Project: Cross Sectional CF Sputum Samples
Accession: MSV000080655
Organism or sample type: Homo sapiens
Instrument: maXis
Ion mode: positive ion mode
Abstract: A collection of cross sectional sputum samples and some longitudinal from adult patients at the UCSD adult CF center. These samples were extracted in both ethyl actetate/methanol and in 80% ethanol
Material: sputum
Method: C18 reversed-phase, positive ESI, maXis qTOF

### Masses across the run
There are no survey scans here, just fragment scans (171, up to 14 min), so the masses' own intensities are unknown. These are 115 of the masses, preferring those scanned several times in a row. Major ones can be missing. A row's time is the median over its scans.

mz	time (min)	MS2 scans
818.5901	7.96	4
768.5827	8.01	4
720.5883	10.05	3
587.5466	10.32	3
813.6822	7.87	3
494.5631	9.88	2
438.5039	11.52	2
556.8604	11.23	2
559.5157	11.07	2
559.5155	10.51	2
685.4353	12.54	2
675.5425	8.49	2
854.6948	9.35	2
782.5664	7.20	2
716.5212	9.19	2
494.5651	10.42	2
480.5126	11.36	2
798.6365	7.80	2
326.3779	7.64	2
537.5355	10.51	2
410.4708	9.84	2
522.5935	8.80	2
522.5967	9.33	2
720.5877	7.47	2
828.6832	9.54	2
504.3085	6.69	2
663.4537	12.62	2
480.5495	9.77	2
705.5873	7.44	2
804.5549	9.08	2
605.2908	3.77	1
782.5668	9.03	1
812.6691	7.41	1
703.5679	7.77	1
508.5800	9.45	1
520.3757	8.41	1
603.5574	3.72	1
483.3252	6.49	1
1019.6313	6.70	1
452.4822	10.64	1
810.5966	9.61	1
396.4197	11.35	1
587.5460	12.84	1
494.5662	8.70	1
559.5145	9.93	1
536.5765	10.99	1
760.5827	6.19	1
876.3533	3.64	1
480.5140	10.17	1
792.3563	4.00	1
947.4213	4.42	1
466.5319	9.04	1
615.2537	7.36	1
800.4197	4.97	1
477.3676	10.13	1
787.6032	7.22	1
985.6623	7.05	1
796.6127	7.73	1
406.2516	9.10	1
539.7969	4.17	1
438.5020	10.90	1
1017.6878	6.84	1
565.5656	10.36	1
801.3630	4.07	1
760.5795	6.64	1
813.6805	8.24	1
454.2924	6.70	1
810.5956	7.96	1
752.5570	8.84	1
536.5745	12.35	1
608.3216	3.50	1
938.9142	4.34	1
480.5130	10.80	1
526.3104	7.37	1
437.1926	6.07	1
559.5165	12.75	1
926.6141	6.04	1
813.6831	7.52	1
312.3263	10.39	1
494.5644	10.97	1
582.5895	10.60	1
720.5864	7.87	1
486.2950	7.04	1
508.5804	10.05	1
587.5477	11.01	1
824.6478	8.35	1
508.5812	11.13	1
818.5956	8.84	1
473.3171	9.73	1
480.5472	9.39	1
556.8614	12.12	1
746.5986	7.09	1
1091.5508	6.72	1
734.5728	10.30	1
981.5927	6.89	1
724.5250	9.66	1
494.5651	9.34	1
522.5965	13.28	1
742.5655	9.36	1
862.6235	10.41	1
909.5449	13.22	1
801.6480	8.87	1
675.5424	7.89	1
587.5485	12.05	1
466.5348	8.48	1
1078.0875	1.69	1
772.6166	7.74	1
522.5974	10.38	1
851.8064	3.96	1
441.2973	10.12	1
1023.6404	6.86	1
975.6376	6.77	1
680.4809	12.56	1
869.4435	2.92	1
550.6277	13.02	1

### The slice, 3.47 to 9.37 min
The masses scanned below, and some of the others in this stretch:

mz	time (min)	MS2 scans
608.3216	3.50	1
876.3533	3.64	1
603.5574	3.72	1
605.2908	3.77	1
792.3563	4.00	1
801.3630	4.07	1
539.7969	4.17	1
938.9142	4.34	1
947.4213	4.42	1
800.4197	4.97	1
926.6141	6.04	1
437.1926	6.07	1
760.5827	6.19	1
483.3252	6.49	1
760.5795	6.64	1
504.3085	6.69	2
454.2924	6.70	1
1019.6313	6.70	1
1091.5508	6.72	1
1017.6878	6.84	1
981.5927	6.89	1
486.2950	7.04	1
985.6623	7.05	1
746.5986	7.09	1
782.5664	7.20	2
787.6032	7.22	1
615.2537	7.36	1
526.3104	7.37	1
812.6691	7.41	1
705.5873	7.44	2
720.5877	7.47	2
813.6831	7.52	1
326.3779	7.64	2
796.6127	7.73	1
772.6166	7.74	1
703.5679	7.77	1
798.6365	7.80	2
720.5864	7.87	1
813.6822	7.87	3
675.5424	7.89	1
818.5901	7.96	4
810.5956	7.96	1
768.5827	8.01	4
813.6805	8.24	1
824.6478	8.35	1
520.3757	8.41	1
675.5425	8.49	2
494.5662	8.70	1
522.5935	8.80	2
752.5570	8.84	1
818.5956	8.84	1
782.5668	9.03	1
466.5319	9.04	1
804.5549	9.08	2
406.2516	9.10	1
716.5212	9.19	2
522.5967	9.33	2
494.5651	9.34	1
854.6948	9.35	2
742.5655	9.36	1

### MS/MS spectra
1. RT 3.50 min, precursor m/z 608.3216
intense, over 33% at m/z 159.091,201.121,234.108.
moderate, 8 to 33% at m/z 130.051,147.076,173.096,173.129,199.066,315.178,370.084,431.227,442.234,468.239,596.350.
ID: Low-mass fragments fit 147.076 C5H11N2O3+.

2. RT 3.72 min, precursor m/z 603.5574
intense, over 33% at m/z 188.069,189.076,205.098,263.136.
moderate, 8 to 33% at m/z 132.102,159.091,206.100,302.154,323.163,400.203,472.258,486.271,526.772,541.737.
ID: Low-mass fragments fit 132.102 C6H14NO2+.

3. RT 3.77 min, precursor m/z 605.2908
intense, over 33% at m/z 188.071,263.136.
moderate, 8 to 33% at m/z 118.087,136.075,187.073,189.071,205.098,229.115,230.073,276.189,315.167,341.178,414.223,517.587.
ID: Low-mass fragments fit 118.087 C5H12NO2+.

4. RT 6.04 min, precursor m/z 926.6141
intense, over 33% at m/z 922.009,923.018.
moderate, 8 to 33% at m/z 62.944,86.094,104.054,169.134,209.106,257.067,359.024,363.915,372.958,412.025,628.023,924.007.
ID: Low-mass fragments fit 169.134 C9H17N2O+.

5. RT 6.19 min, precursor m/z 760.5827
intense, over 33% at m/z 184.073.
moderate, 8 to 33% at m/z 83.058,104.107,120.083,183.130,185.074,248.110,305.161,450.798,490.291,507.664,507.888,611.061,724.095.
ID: phosphatidylcholine; PC 34:1; C42H82NO8P; [M+H]+.
Peak formulas, by exact mass: 490.291 = C24H45NO7P+ | 104.107 = C5H14NO+

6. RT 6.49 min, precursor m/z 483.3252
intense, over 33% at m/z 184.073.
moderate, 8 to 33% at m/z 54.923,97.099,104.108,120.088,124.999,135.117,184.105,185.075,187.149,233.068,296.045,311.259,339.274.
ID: Formula candidates: C26H47N2O4S+, score 0.08. Low-mass fragments fit 135.117 C10H15+, 104.108 C5H14NO+. Possible markers: 104.108 (choline).

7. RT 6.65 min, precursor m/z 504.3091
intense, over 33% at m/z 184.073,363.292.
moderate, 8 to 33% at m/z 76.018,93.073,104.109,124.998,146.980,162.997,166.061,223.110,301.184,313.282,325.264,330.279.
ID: Best ion formula, uncertain: C25H47NO7P+. This scan alone may not settle the call.

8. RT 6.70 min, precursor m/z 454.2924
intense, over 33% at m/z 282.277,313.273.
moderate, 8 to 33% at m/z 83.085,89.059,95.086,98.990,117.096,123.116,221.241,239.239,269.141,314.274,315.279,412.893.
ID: Level 3: LPE 16:0 | C21H44NO7P | [M+H]+.
Peak formulas, by exact mass: 313.273 = C19H37O3+ (loss of C2H8NO4P) | 123.116 = C9H15+ | 95.086 = C7H11+ | 89.059 = C4H9O2+ | 83.085 = C6H11+

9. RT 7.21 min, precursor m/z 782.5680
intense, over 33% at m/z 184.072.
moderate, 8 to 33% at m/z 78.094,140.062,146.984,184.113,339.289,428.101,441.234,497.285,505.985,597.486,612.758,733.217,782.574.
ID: Best ion formula, uncertain: C44H81NO8P+.

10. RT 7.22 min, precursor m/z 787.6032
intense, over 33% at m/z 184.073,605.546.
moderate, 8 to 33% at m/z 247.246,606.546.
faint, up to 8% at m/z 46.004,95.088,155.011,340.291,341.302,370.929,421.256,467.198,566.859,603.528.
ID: Best ion formula, uncertain: C44H85NO8P+. What was isolated is the M+1 isotope of that ion.

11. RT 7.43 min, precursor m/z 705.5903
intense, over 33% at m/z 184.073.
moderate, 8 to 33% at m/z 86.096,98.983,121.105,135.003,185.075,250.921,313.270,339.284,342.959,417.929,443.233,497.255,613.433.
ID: Probably SM 34:0;O2, C39H81N2O6P, as [M+H]+.
Peak formulas, by exact mass: 86.096 = C5H12N+

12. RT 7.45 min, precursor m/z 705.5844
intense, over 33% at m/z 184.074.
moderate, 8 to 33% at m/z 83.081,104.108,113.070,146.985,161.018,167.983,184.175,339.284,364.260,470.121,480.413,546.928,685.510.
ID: Tentatively the lipid SM 34:0;O2 (C39H81N2O6P, [M+H]+). This scan alone may not settle the call.
Peak formulas, by exact mass: 364.260 = C18H39NO4P+ | 146.985 = C4H4O4P+ | 113.070 = C5H9N2O+ | 104.108 = C5H14NO+

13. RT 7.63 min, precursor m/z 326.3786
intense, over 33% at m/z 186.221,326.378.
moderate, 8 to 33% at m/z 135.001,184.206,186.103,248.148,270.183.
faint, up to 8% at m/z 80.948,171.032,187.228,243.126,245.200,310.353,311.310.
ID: Tentatively Didecyl-dimethylammonium, CCCCCCCCCC[N+](C)(C)CCCCCCCCCC or a related isomer (C22H48N, [M]+).

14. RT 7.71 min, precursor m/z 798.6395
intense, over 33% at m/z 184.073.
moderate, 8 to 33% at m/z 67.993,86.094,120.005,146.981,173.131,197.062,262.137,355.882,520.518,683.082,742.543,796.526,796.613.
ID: C46H89NO7P+; most likely C46H88NO7P as [M+H]+. No structure assigned. Likely class: Glycerophospholipids. This scan alone may not settle the call.

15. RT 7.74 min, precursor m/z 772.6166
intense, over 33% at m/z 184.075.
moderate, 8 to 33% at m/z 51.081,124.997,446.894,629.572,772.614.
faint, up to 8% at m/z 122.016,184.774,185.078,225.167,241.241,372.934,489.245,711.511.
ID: Lipid: PC O-36:2 (C44H86NO7P, [M+H]+).

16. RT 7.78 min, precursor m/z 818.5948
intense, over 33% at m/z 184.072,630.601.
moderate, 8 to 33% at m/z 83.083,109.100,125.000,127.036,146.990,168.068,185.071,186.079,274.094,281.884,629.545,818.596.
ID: Best ion formula, uncertain: C44H85NO10P+. This scan alone may not settle the call.

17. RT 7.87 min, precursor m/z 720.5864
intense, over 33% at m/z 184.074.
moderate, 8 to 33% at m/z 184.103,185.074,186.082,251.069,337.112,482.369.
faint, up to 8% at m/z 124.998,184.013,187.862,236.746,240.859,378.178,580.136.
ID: ether phosphatidylcholine; PC O-32:0; C40H82NO7P; [M+H]+.

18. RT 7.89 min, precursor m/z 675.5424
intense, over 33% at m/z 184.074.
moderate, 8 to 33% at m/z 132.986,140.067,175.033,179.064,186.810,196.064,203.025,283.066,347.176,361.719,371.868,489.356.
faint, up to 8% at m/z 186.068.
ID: Lipid: SM 32:1;O2 (C37H75N2O6P, [M+H]+).

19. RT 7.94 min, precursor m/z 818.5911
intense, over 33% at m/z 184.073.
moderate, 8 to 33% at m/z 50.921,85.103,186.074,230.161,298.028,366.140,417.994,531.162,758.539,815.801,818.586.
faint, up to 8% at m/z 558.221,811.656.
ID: Best ion formula, uncertain: C44H85NO10P+.

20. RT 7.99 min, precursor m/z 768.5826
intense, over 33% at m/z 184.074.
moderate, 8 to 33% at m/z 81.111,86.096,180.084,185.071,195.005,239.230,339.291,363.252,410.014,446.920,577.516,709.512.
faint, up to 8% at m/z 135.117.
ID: Losses from the precursor: C3H9N to 709.512. Low-mass fragments fit 135.117 C10H15+, 86.096 C5H12N+.

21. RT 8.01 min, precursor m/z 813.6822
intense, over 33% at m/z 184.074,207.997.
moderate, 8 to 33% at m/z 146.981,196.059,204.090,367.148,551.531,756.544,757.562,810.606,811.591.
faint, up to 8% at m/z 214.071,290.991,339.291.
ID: Best ion formula, uncertain: C47H94N2O6P+.

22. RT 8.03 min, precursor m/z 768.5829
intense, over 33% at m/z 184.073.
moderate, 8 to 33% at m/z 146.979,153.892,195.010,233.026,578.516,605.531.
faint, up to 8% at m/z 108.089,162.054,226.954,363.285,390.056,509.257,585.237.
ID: Tentatively the lipid PC O-36:4 (C44H82NO7P, [M+H]+). This scan alone may not settle the call.
Peak formulas, by exact mass: 578.516 = C36H68NO4+ (loss of C8H15O3P) | 162.054 = C9H8NO2+

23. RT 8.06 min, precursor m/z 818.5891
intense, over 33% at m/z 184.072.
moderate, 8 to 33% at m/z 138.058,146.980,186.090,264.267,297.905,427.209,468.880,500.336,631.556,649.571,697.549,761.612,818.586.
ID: Tentatively the lipid PC 36:2;O2 (C44H84NO10P, [M+H]+).
Peak formulas, by exact mass: 818.586 = precursor | 649.571 = C41H78O3P+ (loss of C3H7NO7) | 500.336 = C23H51NO8P+ | 264.267 = C18H34N+ | 146.980 = C3HNO6+•

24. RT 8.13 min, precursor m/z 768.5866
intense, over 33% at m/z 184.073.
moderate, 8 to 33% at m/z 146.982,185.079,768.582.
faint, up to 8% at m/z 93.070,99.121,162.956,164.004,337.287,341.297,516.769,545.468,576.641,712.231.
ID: Best ion formula, uncertain: C44H83NO7P+.
Peak formulas, by exact mass: 768.582 = precursor | 545.468 = C32H66O4P+ | 93.070 = C7H9+

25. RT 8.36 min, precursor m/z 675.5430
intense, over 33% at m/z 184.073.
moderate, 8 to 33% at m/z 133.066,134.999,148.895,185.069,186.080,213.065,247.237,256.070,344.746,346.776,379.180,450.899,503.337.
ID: Level 3: SM 32:1;O2 | C37H75N2O6P | [M+H]+.
Peak formulas, by exact mass: 247.237 = C13H31N2O2+ | 185.069 = C4H14N2O4P+

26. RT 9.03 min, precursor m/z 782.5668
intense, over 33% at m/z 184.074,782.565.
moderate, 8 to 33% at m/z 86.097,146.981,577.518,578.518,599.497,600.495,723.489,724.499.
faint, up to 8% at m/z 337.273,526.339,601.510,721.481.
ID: Ion formula C42H82NNaO8P+; adduct and structure open.
Peak formulas, by exact mass: 782.565 = precursor | 723.489 = C39H73NaO8P+ (loss of C3H9N) | 600.495 = C36H67NNaO4+ (loss of C6H15O4P) | 146.981 = C2H5NaO4P+ | 86.097 = C5H12N+

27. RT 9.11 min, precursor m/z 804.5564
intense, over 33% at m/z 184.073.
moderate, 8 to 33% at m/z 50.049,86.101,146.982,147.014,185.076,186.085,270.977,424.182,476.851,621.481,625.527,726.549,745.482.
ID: Best ion formula, uncertain: C46H79NO8P+. Likely class: Glycerophospholipids.
Peak formulas, by exact mass: 745.482 = C43H70O8P+ (loss of C3H9N)

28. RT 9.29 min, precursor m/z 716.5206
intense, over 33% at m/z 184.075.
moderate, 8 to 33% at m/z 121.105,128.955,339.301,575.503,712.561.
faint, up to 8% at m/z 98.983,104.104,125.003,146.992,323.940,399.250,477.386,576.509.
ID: Ion formula C39H75NO8P+; adduct and structure open. Likely class: Glycerophospholipids.
Peak formulas, by exact mass: 576.509 = C33H71NO4P+ (loss of C6H4O4) | 575.503 = C37H67O4+ (loss of C2H8NO4P) | 399.250 = C18H40O7P+

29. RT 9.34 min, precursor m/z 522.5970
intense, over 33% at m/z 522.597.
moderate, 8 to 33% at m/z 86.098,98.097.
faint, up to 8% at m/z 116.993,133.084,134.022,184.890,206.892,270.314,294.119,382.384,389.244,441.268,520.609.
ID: Best ion formula, uncertain: C36H76N+.

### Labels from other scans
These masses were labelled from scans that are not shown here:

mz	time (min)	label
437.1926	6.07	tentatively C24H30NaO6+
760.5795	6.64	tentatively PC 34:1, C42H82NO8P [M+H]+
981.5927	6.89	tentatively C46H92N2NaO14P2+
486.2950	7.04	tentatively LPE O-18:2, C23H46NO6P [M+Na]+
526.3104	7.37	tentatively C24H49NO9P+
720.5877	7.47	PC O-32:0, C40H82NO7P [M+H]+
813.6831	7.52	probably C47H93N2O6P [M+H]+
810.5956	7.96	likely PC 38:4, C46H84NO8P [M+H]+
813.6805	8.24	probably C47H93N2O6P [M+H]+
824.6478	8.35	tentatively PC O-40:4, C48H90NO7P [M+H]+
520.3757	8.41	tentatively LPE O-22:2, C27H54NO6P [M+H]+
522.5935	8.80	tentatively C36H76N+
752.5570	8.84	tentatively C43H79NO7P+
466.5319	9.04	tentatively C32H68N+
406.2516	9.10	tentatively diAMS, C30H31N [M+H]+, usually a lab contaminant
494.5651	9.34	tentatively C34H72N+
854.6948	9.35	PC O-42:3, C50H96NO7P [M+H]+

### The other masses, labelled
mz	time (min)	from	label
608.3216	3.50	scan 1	unlabelled
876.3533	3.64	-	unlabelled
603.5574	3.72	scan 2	unlabelled
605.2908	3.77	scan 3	unlabelled
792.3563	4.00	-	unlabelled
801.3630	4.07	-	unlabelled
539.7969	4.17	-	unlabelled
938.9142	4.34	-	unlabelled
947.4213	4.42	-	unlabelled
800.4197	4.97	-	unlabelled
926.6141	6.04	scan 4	unlabelled
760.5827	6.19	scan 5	PC 34:1, C42H82NO8P [M+H]+
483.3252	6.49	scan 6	unlabelled
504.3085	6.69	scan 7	tentatively C25H47NO7P+
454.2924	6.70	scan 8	LPE 16:0, C21H44NO7P [M+H]+
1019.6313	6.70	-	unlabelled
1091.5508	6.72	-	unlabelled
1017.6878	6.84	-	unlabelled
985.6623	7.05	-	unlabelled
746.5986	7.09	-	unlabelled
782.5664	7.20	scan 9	tentatively C44H81NO8P+
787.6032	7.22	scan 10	perhaps an isotope peak of C44H85NO8P+
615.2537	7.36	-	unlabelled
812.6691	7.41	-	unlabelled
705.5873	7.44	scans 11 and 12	likely SM 34:0;O2, C39H81N2O6P [M+H]+
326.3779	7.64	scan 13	tentatively Didecyl-dimethylammonium or an isomer, C22H48N [M]+, usually a lab contaminant
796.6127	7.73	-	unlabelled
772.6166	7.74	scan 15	PC O-36:2, C44H86NO7P [M+H]+
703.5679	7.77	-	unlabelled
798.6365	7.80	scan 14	probably C46H88NO7P [M+H]+
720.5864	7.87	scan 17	PC O-32:0, C40H82NO7P [M+H]+
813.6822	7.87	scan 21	tentatively C47H94N2O6P+
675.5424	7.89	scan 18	SM 32:1;O2, C37H75N2O6P [M+H]+
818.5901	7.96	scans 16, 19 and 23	tentatively PC 36:2;O2, C44H84NO10P [M+H]+
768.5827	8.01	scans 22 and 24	tentatively PC O-36:4, C44H82NO7P [M+H]+
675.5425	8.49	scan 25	SM 32:1;O2, C37H75N2O6P [M+H]+
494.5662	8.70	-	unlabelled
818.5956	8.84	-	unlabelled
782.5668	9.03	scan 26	C42H82NNaO8P+
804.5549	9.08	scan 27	tentatively C46H79NO8P+
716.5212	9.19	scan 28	C39H75NO8P+
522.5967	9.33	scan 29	tentatively C36H76N+
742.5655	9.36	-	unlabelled